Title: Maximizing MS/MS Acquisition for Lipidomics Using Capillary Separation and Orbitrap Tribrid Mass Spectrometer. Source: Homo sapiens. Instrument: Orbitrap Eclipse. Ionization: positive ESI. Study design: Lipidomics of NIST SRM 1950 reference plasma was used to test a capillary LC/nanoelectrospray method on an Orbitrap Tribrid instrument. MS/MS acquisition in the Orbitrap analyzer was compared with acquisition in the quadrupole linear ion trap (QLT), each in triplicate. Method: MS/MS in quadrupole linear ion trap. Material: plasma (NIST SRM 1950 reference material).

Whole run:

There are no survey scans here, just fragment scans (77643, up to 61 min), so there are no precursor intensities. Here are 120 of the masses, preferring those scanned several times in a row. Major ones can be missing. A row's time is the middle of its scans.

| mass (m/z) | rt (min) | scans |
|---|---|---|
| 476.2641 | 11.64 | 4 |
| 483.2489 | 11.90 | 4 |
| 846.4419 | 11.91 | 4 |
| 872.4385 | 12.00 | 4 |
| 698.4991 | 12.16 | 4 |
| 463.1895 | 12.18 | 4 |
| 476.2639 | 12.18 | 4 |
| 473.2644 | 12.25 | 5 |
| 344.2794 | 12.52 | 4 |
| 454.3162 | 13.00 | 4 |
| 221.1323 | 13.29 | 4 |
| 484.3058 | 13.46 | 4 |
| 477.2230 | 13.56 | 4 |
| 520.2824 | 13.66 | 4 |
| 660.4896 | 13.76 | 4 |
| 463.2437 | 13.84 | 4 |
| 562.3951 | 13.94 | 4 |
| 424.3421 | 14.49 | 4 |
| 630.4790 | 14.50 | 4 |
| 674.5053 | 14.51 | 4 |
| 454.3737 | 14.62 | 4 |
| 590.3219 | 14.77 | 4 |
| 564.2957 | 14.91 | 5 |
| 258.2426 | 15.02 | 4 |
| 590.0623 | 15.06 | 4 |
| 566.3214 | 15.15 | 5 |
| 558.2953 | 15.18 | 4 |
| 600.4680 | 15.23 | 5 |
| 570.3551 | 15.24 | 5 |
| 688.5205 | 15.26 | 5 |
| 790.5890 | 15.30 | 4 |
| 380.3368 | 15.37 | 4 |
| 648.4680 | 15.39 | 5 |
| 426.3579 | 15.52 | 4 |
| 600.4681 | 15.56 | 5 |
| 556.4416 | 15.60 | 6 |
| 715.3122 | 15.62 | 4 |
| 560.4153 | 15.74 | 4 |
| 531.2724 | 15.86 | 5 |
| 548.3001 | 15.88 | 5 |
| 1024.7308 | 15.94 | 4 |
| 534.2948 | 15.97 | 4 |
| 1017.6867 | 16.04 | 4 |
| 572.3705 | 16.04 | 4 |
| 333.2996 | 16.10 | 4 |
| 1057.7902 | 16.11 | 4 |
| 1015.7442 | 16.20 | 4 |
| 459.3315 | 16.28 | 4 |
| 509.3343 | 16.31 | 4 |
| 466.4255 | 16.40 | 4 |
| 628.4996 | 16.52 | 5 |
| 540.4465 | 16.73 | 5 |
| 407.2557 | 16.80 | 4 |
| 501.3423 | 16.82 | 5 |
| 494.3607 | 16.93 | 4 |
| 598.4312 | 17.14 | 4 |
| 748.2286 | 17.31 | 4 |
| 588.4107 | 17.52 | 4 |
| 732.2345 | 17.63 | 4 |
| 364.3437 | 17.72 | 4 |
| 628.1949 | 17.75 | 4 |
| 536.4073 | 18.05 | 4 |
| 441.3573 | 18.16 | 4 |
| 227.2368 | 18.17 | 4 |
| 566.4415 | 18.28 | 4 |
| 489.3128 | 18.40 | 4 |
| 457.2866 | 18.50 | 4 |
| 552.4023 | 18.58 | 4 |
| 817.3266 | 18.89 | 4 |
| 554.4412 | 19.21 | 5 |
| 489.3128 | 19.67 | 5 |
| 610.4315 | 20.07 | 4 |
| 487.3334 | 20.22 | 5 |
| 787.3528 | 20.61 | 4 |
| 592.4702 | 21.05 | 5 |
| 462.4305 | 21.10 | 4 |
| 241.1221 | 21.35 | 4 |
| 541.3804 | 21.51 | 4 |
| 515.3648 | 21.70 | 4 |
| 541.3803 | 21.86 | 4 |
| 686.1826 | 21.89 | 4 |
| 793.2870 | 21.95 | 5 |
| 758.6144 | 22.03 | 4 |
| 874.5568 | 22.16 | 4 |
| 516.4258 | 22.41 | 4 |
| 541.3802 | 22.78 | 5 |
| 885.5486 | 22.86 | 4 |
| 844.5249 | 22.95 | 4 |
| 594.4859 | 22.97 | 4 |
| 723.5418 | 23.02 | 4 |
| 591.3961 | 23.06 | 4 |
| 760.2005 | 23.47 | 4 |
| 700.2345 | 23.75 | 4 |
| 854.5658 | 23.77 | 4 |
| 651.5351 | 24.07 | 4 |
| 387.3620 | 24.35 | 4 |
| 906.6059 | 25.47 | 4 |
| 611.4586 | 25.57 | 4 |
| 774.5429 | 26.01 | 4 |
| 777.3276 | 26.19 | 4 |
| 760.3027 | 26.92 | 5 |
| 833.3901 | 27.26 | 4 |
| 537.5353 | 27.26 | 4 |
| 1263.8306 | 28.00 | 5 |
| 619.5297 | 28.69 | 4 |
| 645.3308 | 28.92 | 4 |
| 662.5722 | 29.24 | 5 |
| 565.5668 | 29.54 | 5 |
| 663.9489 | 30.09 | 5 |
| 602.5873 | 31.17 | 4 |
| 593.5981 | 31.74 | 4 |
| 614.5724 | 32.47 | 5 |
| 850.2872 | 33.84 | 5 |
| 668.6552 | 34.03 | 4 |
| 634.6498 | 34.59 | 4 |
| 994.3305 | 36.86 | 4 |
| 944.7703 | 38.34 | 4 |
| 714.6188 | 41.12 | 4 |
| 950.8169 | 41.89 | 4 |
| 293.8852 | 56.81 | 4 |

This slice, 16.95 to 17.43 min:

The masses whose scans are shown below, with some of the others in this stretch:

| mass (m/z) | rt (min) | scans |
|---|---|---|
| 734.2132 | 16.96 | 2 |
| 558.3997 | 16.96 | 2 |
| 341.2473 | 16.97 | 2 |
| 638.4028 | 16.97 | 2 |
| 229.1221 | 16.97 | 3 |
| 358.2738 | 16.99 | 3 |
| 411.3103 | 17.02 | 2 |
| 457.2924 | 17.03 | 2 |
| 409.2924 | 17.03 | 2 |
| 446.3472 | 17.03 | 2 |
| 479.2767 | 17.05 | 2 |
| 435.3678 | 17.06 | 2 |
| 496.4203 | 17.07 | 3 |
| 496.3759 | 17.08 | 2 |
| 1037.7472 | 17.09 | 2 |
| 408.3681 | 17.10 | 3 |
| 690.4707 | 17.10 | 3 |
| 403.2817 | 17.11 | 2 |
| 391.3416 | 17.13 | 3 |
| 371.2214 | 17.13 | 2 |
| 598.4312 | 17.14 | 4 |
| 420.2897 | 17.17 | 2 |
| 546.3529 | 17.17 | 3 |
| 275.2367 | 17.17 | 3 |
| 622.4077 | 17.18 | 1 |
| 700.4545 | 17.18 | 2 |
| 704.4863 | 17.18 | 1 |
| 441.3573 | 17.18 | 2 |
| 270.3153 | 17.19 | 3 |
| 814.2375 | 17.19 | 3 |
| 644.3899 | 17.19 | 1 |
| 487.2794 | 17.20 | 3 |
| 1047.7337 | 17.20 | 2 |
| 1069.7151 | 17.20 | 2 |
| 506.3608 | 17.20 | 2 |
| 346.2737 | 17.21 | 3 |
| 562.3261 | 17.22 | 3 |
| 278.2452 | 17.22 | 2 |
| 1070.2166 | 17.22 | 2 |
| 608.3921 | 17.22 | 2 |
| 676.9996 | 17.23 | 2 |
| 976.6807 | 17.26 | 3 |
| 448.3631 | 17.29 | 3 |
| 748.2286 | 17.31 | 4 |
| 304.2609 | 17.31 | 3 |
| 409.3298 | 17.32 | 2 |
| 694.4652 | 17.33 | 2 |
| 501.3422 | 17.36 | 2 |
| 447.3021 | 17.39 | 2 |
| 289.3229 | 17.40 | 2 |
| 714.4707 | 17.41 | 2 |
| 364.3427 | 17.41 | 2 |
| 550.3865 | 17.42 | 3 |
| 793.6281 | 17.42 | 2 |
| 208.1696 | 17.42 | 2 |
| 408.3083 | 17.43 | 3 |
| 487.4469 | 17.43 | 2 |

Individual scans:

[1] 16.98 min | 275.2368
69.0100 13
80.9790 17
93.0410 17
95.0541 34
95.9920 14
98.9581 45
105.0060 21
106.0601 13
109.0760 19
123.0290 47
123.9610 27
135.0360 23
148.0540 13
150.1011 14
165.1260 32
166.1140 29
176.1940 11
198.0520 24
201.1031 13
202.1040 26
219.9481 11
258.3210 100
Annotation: Unassigned.

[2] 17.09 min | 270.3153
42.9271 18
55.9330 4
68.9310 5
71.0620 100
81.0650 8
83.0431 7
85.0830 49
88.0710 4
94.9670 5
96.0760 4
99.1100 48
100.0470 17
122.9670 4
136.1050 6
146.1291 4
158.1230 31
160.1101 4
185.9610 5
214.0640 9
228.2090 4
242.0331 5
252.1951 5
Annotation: Tentative composition C18H40N+. Much of the strong signal is not assigned to this ion.

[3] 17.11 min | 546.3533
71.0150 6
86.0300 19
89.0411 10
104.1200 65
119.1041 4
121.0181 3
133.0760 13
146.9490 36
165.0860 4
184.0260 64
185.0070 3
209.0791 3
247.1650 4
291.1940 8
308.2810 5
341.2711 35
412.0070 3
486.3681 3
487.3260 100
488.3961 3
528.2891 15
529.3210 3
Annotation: Composition C26H54NNaO7P+; not identified further. A better scan would help confirm this.

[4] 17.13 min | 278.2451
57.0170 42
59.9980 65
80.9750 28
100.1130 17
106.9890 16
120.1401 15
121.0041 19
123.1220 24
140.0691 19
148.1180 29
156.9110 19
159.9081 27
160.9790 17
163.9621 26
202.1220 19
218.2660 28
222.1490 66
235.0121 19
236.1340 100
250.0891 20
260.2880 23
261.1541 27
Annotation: Tentative composition C16H33NNaO+. This ion alone may not settle the call.

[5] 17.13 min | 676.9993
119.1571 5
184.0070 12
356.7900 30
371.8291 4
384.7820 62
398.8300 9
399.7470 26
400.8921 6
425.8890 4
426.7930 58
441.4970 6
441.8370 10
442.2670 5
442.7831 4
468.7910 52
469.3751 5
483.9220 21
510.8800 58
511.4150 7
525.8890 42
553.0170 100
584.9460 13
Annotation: Likely inorganic or metal-containing ion. Confidence 0.65.

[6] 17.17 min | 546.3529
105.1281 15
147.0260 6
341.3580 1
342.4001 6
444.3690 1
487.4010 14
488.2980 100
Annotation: Composition C26H54NNaO7P+; not identified further. A better scan would help confirm this. Much of the strong signal is not assigned to this ion.

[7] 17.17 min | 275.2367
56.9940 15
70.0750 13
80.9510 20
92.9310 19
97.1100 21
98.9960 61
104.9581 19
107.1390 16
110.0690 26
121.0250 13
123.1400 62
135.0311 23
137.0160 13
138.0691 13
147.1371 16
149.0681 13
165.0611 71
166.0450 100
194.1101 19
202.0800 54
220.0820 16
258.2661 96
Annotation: Unknown.

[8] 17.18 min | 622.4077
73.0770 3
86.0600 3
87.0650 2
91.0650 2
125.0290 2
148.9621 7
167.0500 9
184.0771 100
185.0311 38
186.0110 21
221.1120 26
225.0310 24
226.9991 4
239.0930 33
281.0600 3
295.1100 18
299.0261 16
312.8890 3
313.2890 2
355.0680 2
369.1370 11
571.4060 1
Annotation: Tentative composition C31H61NO9P+.

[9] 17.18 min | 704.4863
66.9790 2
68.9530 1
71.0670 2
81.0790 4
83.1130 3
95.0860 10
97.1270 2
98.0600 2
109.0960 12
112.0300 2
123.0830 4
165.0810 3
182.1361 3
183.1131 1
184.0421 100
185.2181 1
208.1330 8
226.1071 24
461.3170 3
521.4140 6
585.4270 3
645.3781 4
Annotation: Tentative composition C37H71NO9P+. A better scan would help confirm this.

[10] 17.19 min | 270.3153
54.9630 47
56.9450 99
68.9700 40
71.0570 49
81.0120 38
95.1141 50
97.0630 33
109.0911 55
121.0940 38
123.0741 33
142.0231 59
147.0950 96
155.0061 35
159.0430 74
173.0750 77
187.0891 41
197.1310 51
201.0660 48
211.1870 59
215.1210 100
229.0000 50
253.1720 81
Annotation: Tentative composition C18H40N+. Much of the strong signal is not assigned to this ion.

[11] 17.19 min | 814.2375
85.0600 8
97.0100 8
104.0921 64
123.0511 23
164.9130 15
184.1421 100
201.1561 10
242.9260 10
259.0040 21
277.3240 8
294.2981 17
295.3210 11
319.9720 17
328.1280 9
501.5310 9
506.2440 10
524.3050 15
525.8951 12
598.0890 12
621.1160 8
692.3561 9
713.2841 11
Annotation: Unassigned.

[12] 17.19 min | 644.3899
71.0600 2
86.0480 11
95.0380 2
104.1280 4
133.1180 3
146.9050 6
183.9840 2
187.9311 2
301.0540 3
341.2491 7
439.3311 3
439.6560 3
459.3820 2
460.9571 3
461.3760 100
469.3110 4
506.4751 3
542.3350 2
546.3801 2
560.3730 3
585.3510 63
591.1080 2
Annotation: Composition C31H60NNaO9P+; not identified further. A better scan would help confirm this. Confidence 0.98.
Assigned peaks: 585.3510 = C29H55NaO8P+ (loss of C2H5NO)

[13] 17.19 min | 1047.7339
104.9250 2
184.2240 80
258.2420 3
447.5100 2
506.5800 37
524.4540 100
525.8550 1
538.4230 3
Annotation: Composition C52H109N2O14P2+; not identified further. A better scan would help confirm this. Much of the strong signal is not assigned to this ion.

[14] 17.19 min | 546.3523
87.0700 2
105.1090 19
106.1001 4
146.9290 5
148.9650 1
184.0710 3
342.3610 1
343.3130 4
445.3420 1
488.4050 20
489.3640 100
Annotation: Tentative composition C26H54NNaO7P+. A better scan would help confirm this.

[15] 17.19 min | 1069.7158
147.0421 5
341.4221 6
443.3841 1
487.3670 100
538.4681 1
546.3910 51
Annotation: Composition C52H108N2NaO14P2+; not identified further. A better scan would help confirm this. Confidence 0.97.

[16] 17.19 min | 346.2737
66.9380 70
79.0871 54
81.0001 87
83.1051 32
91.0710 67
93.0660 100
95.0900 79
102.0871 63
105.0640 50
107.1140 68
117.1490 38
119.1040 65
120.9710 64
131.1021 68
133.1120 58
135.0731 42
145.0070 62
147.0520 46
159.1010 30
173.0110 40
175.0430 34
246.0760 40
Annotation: Tentative composition C22H36NO2+. Much of the strong signal is not assigned to this ion.

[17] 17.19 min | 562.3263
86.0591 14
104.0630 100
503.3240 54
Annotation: A weak lead: LPC 18:0, C26H54NO7P, [M+K]+. A better scan would help confirm this. Confidence 0.53.
Assigned peaks: 503.3240 = C25H53KO5P+ (loss of CHNO2); 86.0591 = C4H8NO+

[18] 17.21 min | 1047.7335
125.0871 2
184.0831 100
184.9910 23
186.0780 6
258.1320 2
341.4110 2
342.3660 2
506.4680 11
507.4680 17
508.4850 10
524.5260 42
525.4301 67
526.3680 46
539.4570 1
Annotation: Composition C52H109N2O14P2+; not identified further. A better scan would help confirm this. Confidence 0.97.
Assigned peaks: 508.4850 = C36H62N+; 506.4680 = C29H65NO3P+; 184.0831 = C8H12N2O3+•

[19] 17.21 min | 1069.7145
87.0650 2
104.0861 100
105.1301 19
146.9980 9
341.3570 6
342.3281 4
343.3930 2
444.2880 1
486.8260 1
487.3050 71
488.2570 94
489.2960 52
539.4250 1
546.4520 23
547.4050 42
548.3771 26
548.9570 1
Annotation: Composition C52H108N2NaO14P2+; not identified further. A better scan would help confirm this.

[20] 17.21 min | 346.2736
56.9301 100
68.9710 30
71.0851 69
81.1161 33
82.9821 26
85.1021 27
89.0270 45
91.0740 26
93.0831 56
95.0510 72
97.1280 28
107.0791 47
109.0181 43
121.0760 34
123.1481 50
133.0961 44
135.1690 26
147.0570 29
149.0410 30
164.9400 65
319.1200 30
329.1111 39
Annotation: Tentative composition C22H36NO2+. Much of the strong signal is not assigned to this ion.

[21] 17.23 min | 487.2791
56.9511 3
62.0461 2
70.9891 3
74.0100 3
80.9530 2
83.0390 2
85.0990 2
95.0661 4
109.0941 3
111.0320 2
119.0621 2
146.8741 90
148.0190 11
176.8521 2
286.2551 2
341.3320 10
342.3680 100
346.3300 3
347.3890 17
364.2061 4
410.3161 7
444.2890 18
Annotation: Tentative composition C23H45NaO7P+. A better scan would help confirm this. Much of the strong signal is not assigned to this ion.

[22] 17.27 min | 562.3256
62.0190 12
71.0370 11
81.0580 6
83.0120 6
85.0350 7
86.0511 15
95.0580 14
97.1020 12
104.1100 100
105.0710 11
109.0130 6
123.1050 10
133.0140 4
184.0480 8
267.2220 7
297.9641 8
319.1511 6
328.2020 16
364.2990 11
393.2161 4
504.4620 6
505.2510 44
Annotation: Tentative composition C26H54KNO7P+. A better scan would help confirm this. Much of the strong signal is not assigned to this ion.

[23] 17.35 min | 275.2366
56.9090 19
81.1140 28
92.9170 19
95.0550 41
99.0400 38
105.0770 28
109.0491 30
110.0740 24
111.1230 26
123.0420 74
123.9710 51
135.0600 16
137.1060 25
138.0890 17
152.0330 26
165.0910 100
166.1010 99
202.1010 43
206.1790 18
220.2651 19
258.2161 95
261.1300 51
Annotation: No annotation.

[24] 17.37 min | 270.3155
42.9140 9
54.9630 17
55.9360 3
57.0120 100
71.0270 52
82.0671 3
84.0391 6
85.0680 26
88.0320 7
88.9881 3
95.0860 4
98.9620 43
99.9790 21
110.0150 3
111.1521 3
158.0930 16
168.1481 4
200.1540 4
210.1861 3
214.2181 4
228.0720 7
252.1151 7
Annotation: Tentative composition C18H40N+. Much of the strong signal is not assigned to this ion.

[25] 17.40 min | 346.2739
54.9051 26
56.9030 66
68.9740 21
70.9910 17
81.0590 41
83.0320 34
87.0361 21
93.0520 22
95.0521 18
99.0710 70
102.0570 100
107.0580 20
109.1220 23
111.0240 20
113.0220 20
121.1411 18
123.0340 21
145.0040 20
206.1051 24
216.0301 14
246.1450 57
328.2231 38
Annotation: Tentative composition C22H36NO2+. Much of the strong signal is not assigned to this ion.

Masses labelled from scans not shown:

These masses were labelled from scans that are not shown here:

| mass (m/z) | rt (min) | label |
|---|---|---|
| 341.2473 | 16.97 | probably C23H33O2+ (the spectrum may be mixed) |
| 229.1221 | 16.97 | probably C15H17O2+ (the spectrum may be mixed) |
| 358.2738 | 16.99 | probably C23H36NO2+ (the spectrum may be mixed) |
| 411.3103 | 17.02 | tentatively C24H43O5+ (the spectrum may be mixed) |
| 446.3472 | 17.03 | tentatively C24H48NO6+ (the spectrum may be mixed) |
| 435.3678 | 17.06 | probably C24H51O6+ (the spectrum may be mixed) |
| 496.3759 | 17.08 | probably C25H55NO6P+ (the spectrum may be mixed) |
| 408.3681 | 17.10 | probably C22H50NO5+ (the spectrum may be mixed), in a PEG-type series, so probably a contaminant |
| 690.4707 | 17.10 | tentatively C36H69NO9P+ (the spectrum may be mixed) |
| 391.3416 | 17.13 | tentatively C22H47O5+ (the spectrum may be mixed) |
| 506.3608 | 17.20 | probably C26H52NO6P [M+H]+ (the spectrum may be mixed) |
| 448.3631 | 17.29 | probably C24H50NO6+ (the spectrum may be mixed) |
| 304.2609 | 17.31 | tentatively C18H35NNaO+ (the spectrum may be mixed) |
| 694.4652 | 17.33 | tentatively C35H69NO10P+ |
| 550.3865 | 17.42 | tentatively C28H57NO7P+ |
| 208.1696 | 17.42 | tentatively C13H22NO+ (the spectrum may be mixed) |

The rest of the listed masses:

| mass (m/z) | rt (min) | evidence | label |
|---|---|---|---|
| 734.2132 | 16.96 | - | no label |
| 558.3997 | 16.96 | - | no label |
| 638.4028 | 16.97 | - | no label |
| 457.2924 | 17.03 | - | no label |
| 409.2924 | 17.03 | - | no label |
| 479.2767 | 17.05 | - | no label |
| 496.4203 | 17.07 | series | probably a PEG-type polymer or detergent, in a series with steps of C2H4O |
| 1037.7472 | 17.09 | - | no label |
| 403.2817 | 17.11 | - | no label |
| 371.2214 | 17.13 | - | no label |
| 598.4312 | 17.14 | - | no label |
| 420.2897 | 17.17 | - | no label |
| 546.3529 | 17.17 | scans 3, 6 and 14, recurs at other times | probably C26H54NNaO7P+ (perhaps background, or a peak's tail) |
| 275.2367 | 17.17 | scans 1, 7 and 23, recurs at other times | no label (perhaps background, or a peak's tail) |
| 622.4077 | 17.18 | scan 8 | tentatively C31H61NO9P+ |
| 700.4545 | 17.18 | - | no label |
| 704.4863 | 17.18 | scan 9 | tentatively C37H71NO9P+ |
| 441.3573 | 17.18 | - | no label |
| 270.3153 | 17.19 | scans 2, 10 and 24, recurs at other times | tentatively C18H40N+ (the spectrum may be mixed) (perhaps background, or a peak's tail) |
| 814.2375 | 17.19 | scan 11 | no label |
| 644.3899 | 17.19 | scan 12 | probably C31H60NNaO9P+ |
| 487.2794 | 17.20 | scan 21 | tentatively C23H45NaO7P+ (the spectrum may be mixed) |
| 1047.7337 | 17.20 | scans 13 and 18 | probably C52H109N2O14P2+ (the spectrum may be mixed) |
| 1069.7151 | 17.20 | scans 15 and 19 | probably C52H108N2NaO14P2+ |
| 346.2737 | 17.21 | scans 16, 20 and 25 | tentatively C22H36NO2+ (the spectrum may be mixed) |
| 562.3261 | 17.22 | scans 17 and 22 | tentatively LPC 18:0, C26H54NO7P [M+K]+ |
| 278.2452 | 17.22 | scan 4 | tentatively C16H33NNaO+ |
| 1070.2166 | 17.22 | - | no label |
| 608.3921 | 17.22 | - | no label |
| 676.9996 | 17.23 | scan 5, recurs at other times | probably an inorganic or metal-containing ion (perhaps background, or a peak's tail) |
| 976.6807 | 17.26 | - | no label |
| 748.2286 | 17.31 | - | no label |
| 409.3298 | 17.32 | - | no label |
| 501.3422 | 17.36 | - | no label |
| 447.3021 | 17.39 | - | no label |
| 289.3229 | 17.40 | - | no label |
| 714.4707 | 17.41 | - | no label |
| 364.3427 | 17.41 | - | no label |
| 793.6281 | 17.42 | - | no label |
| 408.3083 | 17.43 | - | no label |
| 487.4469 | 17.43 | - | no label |